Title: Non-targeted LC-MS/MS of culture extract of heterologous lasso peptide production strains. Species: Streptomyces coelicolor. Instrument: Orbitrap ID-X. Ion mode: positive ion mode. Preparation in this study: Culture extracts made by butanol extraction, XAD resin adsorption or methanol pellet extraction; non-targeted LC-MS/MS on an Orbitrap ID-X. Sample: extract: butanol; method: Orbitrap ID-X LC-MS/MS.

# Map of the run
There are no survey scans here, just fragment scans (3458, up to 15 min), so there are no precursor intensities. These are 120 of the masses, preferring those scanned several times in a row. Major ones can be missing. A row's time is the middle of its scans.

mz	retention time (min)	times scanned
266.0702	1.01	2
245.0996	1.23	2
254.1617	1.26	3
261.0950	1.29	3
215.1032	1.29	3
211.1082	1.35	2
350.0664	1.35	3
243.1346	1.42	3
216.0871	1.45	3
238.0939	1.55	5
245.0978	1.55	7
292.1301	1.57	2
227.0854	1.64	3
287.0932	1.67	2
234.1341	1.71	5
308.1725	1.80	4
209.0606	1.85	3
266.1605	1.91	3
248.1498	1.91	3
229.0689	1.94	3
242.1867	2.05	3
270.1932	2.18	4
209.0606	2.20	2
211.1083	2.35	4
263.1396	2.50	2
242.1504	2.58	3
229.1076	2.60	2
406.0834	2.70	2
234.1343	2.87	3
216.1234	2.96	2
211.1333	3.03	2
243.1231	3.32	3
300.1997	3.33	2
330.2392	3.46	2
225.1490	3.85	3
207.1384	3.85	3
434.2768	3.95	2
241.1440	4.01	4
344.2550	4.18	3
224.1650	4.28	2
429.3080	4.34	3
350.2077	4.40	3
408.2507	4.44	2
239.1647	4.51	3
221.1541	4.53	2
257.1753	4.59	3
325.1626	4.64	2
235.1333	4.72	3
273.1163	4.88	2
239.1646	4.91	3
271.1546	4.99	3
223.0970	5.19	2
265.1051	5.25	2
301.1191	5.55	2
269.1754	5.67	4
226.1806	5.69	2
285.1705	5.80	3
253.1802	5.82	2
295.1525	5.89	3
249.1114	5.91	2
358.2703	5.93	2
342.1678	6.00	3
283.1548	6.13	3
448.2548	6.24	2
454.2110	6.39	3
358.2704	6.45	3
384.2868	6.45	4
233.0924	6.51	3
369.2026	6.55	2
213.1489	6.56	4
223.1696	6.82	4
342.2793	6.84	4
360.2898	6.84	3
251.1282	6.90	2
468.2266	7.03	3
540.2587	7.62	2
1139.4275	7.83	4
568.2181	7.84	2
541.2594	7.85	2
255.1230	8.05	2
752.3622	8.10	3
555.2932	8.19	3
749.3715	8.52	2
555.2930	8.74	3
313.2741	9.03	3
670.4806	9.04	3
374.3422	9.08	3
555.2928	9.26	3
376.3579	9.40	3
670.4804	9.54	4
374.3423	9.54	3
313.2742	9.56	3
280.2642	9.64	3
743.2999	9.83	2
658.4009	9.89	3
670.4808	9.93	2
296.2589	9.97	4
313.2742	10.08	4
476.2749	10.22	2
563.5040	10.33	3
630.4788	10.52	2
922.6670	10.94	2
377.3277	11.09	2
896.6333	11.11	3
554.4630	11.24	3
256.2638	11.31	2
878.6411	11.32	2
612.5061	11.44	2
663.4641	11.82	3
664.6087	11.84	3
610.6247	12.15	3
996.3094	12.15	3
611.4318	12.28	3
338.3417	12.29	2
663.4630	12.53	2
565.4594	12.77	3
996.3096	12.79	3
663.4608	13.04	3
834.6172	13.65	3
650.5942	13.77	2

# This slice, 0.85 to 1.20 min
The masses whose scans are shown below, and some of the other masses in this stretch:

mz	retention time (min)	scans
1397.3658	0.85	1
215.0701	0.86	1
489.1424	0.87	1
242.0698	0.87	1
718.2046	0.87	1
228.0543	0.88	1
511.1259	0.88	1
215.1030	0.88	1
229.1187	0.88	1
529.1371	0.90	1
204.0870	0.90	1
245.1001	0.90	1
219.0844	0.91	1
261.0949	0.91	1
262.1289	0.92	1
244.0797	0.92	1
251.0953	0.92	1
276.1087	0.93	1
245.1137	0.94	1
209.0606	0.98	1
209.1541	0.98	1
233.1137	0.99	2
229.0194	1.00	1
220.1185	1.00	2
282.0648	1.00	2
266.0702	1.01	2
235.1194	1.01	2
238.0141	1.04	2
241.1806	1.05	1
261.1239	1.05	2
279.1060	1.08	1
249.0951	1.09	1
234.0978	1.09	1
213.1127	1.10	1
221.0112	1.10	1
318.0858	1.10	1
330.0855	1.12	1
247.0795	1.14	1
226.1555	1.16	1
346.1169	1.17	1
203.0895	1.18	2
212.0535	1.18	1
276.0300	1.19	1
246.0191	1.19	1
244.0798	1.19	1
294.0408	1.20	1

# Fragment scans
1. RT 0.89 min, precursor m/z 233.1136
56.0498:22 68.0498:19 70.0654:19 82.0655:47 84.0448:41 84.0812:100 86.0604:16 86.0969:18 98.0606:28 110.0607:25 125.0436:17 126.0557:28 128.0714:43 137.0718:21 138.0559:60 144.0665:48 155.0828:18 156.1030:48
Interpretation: Composition C9H17N2O5+; not identified further.
Fragment ions:
  56.0498 C3H6N+
  68.0498 C4H6N+
  70.0654 C4H8N+
  82.0655 C5H8N+
  84.0448 C4H6NO+
  84.0812 C5H10N+
  86.0604 C4H8NO+
  86.0969 C5H12N+
  98.0606 C5H8NO+
  110.0607 C6H8NO+
  125.0436 C3H9O5+
  126.0557 C6H8NO2+
  128.0714 C6H10NO2+
  137.0718 C7H9N2O+

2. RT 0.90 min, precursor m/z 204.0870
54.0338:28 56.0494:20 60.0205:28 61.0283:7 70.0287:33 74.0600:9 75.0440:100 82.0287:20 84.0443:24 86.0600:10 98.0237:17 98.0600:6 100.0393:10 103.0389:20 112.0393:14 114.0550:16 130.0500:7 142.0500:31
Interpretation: Likely formula C8H13NO5 ([M+H]+, ion C8H14NO5+).
Fragment ions:
  54.0338 C3H4N+
  56.0494 C3H6N+
  61.0283 C2H5O2+
  70.0287 C3H4NO+
  74.0600 C3H8NO+
  75.0440 C3H7O2+
  82.0287 C4H4NO+
  84.0443 C4H6NO+
  86.0600 C4H8NO+
  98.0237 C4H4NO2+
  98.0600 C5H8NO+
  100.0393 C4H6NO2+
  103.0389 C4H7O3+
  112.0393 C5H6NO2+ (loss of C3H8O3)
  114.0550 C5H8NO2+ (loss of C3H6O3)
  130.0500 C5H8NO3+ (loss of C3H6O2)
  142.0500 C6H8NO3+ (loss of C2H6O2)

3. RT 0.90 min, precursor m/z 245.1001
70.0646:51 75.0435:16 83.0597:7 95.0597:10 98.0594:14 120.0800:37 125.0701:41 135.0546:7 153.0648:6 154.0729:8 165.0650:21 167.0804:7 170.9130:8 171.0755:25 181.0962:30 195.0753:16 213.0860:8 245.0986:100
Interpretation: By mass alone: 120.0800 C8H10N+, 95.0597 C5H7N2+, 83.0597 C4H7N2+, 75.0435 C3H7O2+, 70.0646 C4H8N+. Possible markers: 120.0800 (phenylalanine immonium), 70.0646 (proline immonium).

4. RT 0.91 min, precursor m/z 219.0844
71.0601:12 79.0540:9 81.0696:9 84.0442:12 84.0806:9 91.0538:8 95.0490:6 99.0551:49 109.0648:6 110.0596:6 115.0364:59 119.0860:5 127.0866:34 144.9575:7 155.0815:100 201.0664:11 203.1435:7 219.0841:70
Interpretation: By mass alone: 155.0815 C7H11N2O2+, 127.0866 C6H11N2O+, 119.0860 C9H11+, 109.0648 C7H9O+, 99.0551 C4H7N2O+, 95.0490 C6H7O+, 91.0538 C7H7+, 84.0806 C5H10N+, 84.0442 C4H6NO+, 81.0696 C6H9+, 79.0540 C6H7+, 71.0601 C3H7N2+.

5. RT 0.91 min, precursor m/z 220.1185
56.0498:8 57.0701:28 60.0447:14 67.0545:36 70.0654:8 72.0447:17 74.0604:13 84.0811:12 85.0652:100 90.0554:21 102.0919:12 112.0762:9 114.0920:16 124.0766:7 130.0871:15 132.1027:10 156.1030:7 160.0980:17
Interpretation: Likely formula C9H17NO5 ([M+H]+, ion C9H18NO5+).
Fragment ions:
  56.0498 C3H6N+
  57.0701 C4H9+
  60.0447 C2H6NO+
  67.0545 C5H7+
  70.0654 C4H8N+
  72.0447 C3H6NO+
  74.0604 C3H8NO+
  84.0811 C5H10N+
  85.0652 C5H9O+
  90.0554 C3H8NO2+
  102.0919 C5H12NO+
  112.0762 C6H10NO+
  114.0920 C6H12NO+
  124.0766 C7H10NO+
  130.0871 C6H12NO2+ (loss of C3H6O3)
  132.1027 C6H14NO2+ (loss of C3H4O3)
Candidates for C9H17NO5 [M+H]+, with the chance of each:
  pantothenic acid, CC(C)(CO)C(O)C(=O)NCCC(=O)O (0.44)
  something else (0.56)

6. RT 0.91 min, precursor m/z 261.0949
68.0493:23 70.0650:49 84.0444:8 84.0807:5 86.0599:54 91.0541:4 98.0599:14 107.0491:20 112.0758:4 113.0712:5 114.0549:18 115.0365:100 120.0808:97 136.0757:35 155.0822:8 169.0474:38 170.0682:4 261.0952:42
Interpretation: Precursor loses C6H10O4 to 115.0365. By mass alone: 136.0757 C8H10NO+, 114.0549 C5H8NO2+, 107.0491 C7H7O+, 98.0599 C5H8NO+, 86.0599 C4H8NO+, 84.0444 C4H6NO+, 70.0650 C4H8N+, 68.0493 C4H6N+. Possible markers: 136.0757 (tyrosine immonium), 70.0650 (proline immonium).

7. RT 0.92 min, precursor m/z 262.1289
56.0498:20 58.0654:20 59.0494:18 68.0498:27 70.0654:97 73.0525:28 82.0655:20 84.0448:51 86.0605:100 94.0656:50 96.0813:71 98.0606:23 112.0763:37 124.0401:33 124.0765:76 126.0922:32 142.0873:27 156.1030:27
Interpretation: Likely formula C11H19NO6 ([M+H]+, ion C11H20NO6+).
Fragment ions:
  56.0498 C3H6N+
  58.0654 C3H8N+
  59.0494 C3H7O+
  68.0498 C4H6N+
  70.0654 C4H8N+
  82.0655 C5H8N+
  84.0448 C4H6NO+
  86.0605 C4H8NO+
  94.0656 C6H8N+
  96.0813 C6H10N+
  98.0606 C5H8NO+
  112.0763 C6H10NO+
  124.0401 C6H6NO2+
  124.0765 C7H10NO+
  126.0922 C7H12NO+

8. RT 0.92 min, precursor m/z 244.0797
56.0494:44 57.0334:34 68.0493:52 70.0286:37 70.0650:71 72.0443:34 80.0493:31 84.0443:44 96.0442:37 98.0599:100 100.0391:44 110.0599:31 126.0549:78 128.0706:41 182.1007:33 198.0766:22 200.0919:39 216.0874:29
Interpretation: Ranked ion formulas (unconfirmed): C8H15NNaO6+ 0.21. By mass alone: 128.0706 C6H10NO2+, 126.0549 C6H8NO2+, 110.0599 C6H8NO+, 100.0391 C4H6NO2+, 98.0599 C5H8NO+, 96.0442 C5H6NO+, 84.0443 C4H6NO+, 80.0493 C5H6N+, 72.0443 C3H6NO+, 70.0650 C4H8N+, 70.0286 C3H4NO+, 68.0493 C4H6N+, 57.0334 C3H5O+, 56.0494 C3H6N+. Possible markers: 84.0443 (glutamate or glutamine fragment), 70.0650 (proline immonium).

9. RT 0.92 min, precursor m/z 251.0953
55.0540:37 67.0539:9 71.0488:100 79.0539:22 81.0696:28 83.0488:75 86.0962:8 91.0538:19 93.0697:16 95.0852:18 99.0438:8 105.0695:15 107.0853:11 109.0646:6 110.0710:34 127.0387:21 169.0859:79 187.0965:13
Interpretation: Tentative composition C11H15N4OS+. A better scan would help confirm this.
Fragment ions:
  55.0540 C4H7+
  67.0539 C5H7+
  71.0488 C4H7O+
  79.0539 C6H7+
  81.0696 C6H9+
  83.0488 C5H7O+
  86.0962 C5H12N+
  91.0538 C7H7+
  93.0697 C7H9+
  95.0852 C7H11+
  105.0695 C8H9+
  107.0853 C8H11+
  109.0646 C7H9O+
  110.0710 C5H8N3+

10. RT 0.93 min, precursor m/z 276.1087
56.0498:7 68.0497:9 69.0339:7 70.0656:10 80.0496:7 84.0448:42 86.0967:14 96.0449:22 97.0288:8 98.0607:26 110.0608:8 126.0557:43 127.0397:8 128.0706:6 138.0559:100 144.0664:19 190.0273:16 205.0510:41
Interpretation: Tentative composition C11H18NO7+. A better scan would help confirm this.
Fragment ions:
  56.0498 C3H6N+
  68.0497 C4H6N+
  69.0339 C4H5O+
  70.0656 C4H8N+
  80.0496 C5H6N+
  84.0448 C4H6NO+
  86.0967 C5H12N+
  96.0449 C5H6NO+
  97.0288 C5H5O2+
  98.0607 C5H8NO+
  110.0608 C6H8NO+
  126.0557 C6H8NO2+
  127.0397 C6H7O3+
  128.0706 C6H10NO2+
  138.0559 C7H8NO2+
  144.0664 C6H10NO3+
Candidates, with the chance of each:
  N-Acetylmuramic Acid, CC(=O)NC1C(O)OC(CO)C(O)C1OC(C)C(=O)O as [M+H-H2O]+ (0.28)
  CC(O)=NC1C2OCC(O2)C(O)C1OC(C)C(=O)O as [M+H]+ (0.24)
  something else (0.48)

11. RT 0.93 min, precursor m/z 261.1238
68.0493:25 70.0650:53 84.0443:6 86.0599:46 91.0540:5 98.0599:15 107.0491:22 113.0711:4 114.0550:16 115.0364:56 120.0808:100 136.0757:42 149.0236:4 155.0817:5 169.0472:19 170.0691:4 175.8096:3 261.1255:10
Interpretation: Likely formula C14H16N2O3 ([M+H]+, ion C14H17N2O3+).
Fragment ions:
  68.0493 C4H6N+
  70.0650 C4H8N+
  84.0443 C4H6NO+
  86.0599 C4H8NO+
  91.0540 C7H7+
  98.0599 C5H8NO+
  107.0491 C7H7O+
  114.0550 C5H8NO2+
  120.0808 C8H10N+
  136.0757 C8H10NO+
  155.0817 C7H11N2O2+
  261.1255 C14H17N2O3+ (precursor)

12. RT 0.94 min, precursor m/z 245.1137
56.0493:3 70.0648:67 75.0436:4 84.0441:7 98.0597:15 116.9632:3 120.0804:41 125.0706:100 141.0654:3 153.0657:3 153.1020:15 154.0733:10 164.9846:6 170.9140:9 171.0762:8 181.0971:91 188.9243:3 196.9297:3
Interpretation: Likely formula C10H16N2O5 ([M+H]+, ion C10H17N2O5+).
Fragment ions:
  70.0648 C4H8N+
  75.0436 C3H7O2+
  84.0441 C4H6NO+
  98.0597 C5H8NO+
  120.0804 C8H10N+
  125.0706 C6H9N2O+
  153.1020 C8H13N2O+ (loss of C2H4O4)
  154.0733 C7H10N2O2+•
  171.0762 C7H11N2O3+ (loss of C3H6O2)
  181.0971 C9H13N2O2+ (loss of CH2O2 + H2O)

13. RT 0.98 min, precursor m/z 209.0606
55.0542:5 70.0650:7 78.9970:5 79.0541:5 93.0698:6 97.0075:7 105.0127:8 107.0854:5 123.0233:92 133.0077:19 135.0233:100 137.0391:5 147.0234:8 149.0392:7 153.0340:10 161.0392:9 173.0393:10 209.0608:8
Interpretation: Ranked ion formulas (unconfirmed): C14H9O2+ 0.39. By mass alone: 70.0650 C4H8N+.

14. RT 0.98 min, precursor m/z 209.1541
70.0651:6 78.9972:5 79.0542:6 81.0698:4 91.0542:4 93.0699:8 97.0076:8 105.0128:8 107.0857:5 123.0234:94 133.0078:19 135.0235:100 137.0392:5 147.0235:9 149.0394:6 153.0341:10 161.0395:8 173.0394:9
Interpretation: Tentative composition C13H21O2+. Much of the strong signal is not assigned to this ion.

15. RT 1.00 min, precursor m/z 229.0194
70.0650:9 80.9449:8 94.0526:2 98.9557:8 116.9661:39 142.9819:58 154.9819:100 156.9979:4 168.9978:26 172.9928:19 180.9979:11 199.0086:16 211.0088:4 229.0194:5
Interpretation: Precursor loses CH2O to 199.0086, C2H4O2 to 168.9978.

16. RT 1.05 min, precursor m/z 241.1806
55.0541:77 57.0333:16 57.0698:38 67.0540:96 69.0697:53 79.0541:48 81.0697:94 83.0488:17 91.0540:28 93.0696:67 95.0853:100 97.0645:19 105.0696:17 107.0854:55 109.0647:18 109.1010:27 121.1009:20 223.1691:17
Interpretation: Composition C14H25O3+; not identified further.
Fragment ions:
  55.0541 C4H7+
  57.0333 C3H5O+
  57.0698 C4H9+
  67.0540 C5H7+
  69.0697 C5H9+
  79.0541 C6H7+
  81.0697 C6H9+
  83.0488 C5H7O+
  91.0540 C7H7+
  93.0696 C7H9+
  95.0853 C7H11+
  97.0645 C6H9O+
  105.0696 C8H9+
  107.0854 C8H11+
  109.0647 C7H9O+
  109.1010 C8H13+
  121.1009 C9H13+
  223.1691 C14H23O2+ (loss of H2O)

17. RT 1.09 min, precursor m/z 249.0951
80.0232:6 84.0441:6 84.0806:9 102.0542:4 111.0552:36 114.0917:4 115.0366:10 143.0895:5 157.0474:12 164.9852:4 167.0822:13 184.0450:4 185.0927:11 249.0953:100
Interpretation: By mass alone: 114.0917 C6H12NO+, 111.0552 C5H7N2O+, 84.0806 C5H10N+, 84.0441 C4H6NO+. Possible markers: 84.0806 (lysine or pipecolate immonium), 84.0441 (glutamate or glutamine fragment).

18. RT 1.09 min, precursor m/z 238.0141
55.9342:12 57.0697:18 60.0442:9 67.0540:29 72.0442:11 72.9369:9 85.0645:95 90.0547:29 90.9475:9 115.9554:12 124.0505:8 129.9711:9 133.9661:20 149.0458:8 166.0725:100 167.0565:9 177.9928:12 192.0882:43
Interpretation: Likely inorganic or metal-containing ion. A better scan would help confirm this.

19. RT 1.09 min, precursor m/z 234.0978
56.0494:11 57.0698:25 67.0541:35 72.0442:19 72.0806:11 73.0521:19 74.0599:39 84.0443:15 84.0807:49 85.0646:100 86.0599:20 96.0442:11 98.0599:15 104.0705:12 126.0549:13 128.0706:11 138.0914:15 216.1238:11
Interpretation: Tentative composition C9H16NO6+.
Fragment ions:
  56.0494 C3H6N+
  57.0698 C4H9+
  67.0541 C5H7+
  72.0442 C3H6NO+
  72.0806 C4H10N+
  74.0599 C3H8NO+
  84.0443 C4H6NO+
  84.0807 C5H10N+
  85.0646 C5H9O+
  86.0599 C4H8NO+
  96.0442 C5H6NO+
  98.0599 C5H8NO+
  104.0705 C4H10NO2+
  126.0549 C6H8NO2+
  128.0706 C6H10NO2+
  138.0914 C8H12NO+ (loss of CH4O5)

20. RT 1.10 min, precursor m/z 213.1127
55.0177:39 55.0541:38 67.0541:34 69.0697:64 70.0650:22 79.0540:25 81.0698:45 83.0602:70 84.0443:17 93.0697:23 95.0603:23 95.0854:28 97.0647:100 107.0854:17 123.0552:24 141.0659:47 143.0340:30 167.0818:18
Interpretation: Precursor loses C5H8O4 to 81.0698, C6H10O4 to 67.0541. By mass alone: 167.0818 C8H11N2O2+, 143.0340 C6H7O4+, 141.0659 C6H9N2O2+, 107.0854 C8H11+, 97.0647 C6H9O+, 95.0854 C7H11+, 95.0603 C5H7N2+, 93.0697 C7H9+, 83.0602 C4H7N2+, 81.0698 C6H9+, 79.0540 C6H7+, 70.0650 C4H8N+, 69.0697 C5H9+, 67.0541 C5H7+, 55.0541 C4H7+, 55.0177 C3H3O+. Possible markers: 70.0650 (proline immonium).

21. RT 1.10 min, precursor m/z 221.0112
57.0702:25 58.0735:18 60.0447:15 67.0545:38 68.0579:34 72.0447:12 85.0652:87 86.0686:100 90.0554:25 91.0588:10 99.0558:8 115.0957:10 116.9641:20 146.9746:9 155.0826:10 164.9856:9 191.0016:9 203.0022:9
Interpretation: By mass alone: 85.0652 C5H9O+, 67.0545 C5H7+.

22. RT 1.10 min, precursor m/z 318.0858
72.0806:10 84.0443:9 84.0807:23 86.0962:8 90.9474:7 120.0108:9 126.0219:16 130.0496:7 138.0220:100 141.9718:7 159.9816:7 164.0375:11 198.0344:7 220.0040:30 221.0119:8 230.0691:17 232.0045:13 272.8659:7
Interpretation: Ranked ion formulas (unconfirmed): C9H20NO9S+ 0.53. Under C9H20NO9S+: peaks explained: 230.0691 C6H16NO6S+, 221.0119 C7H9O6S+, 164.0375 C5H10NO3S+. Precursor loses C6H12O6 to 138.0220.

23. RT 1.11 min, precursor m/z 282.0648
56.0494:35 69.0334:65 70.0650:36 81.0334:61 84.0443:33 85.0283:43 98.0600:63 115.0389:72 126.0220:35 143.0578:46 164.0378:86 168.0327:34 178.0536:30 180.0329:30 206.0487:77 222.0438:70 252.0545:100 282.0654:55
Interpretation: Ranked ion formulas (unconfirmed): C9H16NO7S+ 0.87. Top candidate: [M+H]+ of C9H15NO7S. Under C9H16NO7S+: assigned product ions: 252.0545 C8H14NO6S+, 222.0438 C7H12NO5S+, 206.0487 C7H12NO4S+, 180.0329 C5H10NO4S+, 178.0536 C6H12NO3S+, 168.0327 C4H10NO4S+, 164.0378 C5H10NO3S+, 126.0220 C2H8NO3S+, 115.0389 C5H7O3+, 98.0600 C5H8NO+, 85.0283 C4H5O2+, 84.0443 C4H6NO+, 81.0334 C5H5O+, 70.0650 C4H8N+, 69.0334 C4H5O+, 56.0494 C3H6N+. Precursor loses CH2O to 252.0545, C2H4O2 to 222.0438.

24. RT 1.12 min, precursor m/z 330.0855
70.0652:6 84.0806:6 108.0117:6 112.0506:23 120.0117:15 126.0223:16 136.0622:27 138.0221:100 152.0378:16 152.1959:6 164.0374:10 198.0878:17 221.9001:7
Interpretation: Tentative composition C10H20NO9S+. This ion alone may not settle the call.
Fragment ions:
  70.0652 C4H8N+
  84.0806 C5H10N+
  108.0117 C2H6NO2S+
  120.0117 C3H6NO2S+
  126.0223 C2H8NO3S+
  138.0221 C3H8NO3S+
  152.0378 C4H10NO3S+
  164.0374 C5H10NO3S+

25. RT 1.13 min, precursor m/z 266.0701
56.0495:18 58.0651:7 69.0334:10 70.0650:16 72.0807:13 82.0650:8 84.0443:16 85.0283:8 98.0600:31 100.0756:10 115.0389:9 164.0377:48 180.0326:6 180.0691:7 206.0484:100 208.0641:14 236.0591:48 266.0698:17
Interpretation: Likely formula C9H15NO6S ([M+H]+, ion C9H16NO6S+).
Fragment ions:
  56.0495 C3H6N+
  58.0651 C3H8N+
  69.0334 C4H5O+
  70.0650 C4H8N+
  72.0807 C4H10N+
  82.0650 C5H8N+
  84.0443 C4H6NO+
  85.0283 C4H5O2+
  98.0600 C5H8NO+
  100.0756 C5H10NO+
  115.0389 C5H7O3+
  164.0377 C5H10NO3S+
  180.0326 C5H10NO4S+ (loss of C4H6O2)
  180.0691 C6H14NO3S+ (loss of C3H2O3)
  206.0484 C7H12NO4S+ (loss of C2H4O2)
  208.0641 C7H14NO4S+ (loss of C2H2O2)
  236.0591 C8H14NO5S+ (loss of CH2O)
  266.0698 C9H16NO6S+ (precursor)

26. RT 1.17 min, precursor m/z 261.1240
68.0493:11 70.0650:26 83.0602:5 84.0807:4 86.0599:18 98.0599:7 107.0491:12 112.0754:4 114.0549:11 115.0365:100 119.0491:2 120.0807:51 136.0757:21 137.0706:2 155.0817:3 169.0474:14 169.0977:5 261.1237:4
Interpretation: Likely formula C14H16N2O3 ([M+H]+, ion C14H17N2O3+).
Fragment ions:
  68.0493 C4H6N+
  70.0650 C4H8N+
  83.0602 C4H7N2+
  86.0599 C4H8NO+
  98.0599 C5H8NO+
  107.0491 C7H7O+
  114.0549 C5H8NO2+
  120.0807 C8H10N+
  136.0757 C8H10NO+
  169.0977 C8H13N2O2+ (loss of C6H4O)
  261.1237 C14H17N2O3+ (precursor)

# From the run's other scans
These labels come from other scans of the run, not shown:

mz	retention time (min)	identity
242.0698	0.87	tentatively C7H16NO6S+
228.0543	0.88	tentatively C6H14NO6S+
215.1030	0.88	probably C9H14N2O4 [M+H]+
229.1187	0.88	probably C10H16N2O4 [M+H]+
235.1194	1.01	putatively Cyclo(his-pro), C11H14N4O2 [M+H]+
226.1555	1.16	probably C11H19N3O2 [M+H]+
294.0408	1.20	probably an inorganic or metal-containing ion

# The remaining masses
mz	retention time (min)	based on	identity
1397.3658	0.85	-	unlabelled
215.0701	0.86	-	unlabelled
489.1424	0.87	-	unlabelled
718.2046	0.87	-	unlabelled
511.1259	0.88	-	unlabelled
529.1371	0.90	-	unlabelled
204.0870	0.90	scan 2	probably C8H13NO5 [M+H]+
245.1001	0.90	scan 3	unlabelled
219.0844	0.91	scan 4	unlabelled
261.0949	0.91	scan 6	unlabelled
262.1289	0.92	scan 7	probably C11H19NO6 [M+H]+
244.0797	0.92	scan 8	unlabelled
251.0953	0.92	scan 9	tentatively C11H15N4OS+
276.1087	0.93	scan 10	tentatively C11H18NO7+
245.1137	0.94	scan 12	probably C10H16N2O5 [M+H]+
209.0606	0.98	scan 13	unlabelled
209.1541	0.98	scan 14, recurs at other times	tentatively C13H21O2+ (the spectrum may be mixed) (perhaps background, or a peak's tail)
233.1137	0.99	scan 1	C9H17N2O5+
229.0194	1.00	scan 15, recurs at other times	unlabelled (perhaps background, or a peak's tail)
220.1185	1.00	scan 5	probably C9H17NO5 [M+H]+
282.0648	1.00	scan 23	unlabelled
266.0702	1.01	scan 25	probably C9H15NO6S [M+H]+
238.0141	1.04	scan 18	probably an inorganic or metal-containing ion
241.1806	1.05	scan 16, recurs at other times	C14H25O3+ (perhaps background, or a peak's tail)
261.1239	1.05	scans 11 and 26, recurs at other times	probably C14H16N2O3 [M+H]+ (perhaps background, or a peak's tail)
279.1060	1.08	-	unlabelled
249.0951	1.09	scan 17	unlabelled
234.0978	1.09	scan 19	tentatively C9H16NO6+
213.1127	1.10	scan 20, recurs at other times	unlabelled (perhaps background, or a peak's tail)
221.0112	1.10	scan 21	unlabelled
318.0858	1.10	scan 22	unlabelled
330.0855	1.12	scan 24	tentatively C10H20NO9S+
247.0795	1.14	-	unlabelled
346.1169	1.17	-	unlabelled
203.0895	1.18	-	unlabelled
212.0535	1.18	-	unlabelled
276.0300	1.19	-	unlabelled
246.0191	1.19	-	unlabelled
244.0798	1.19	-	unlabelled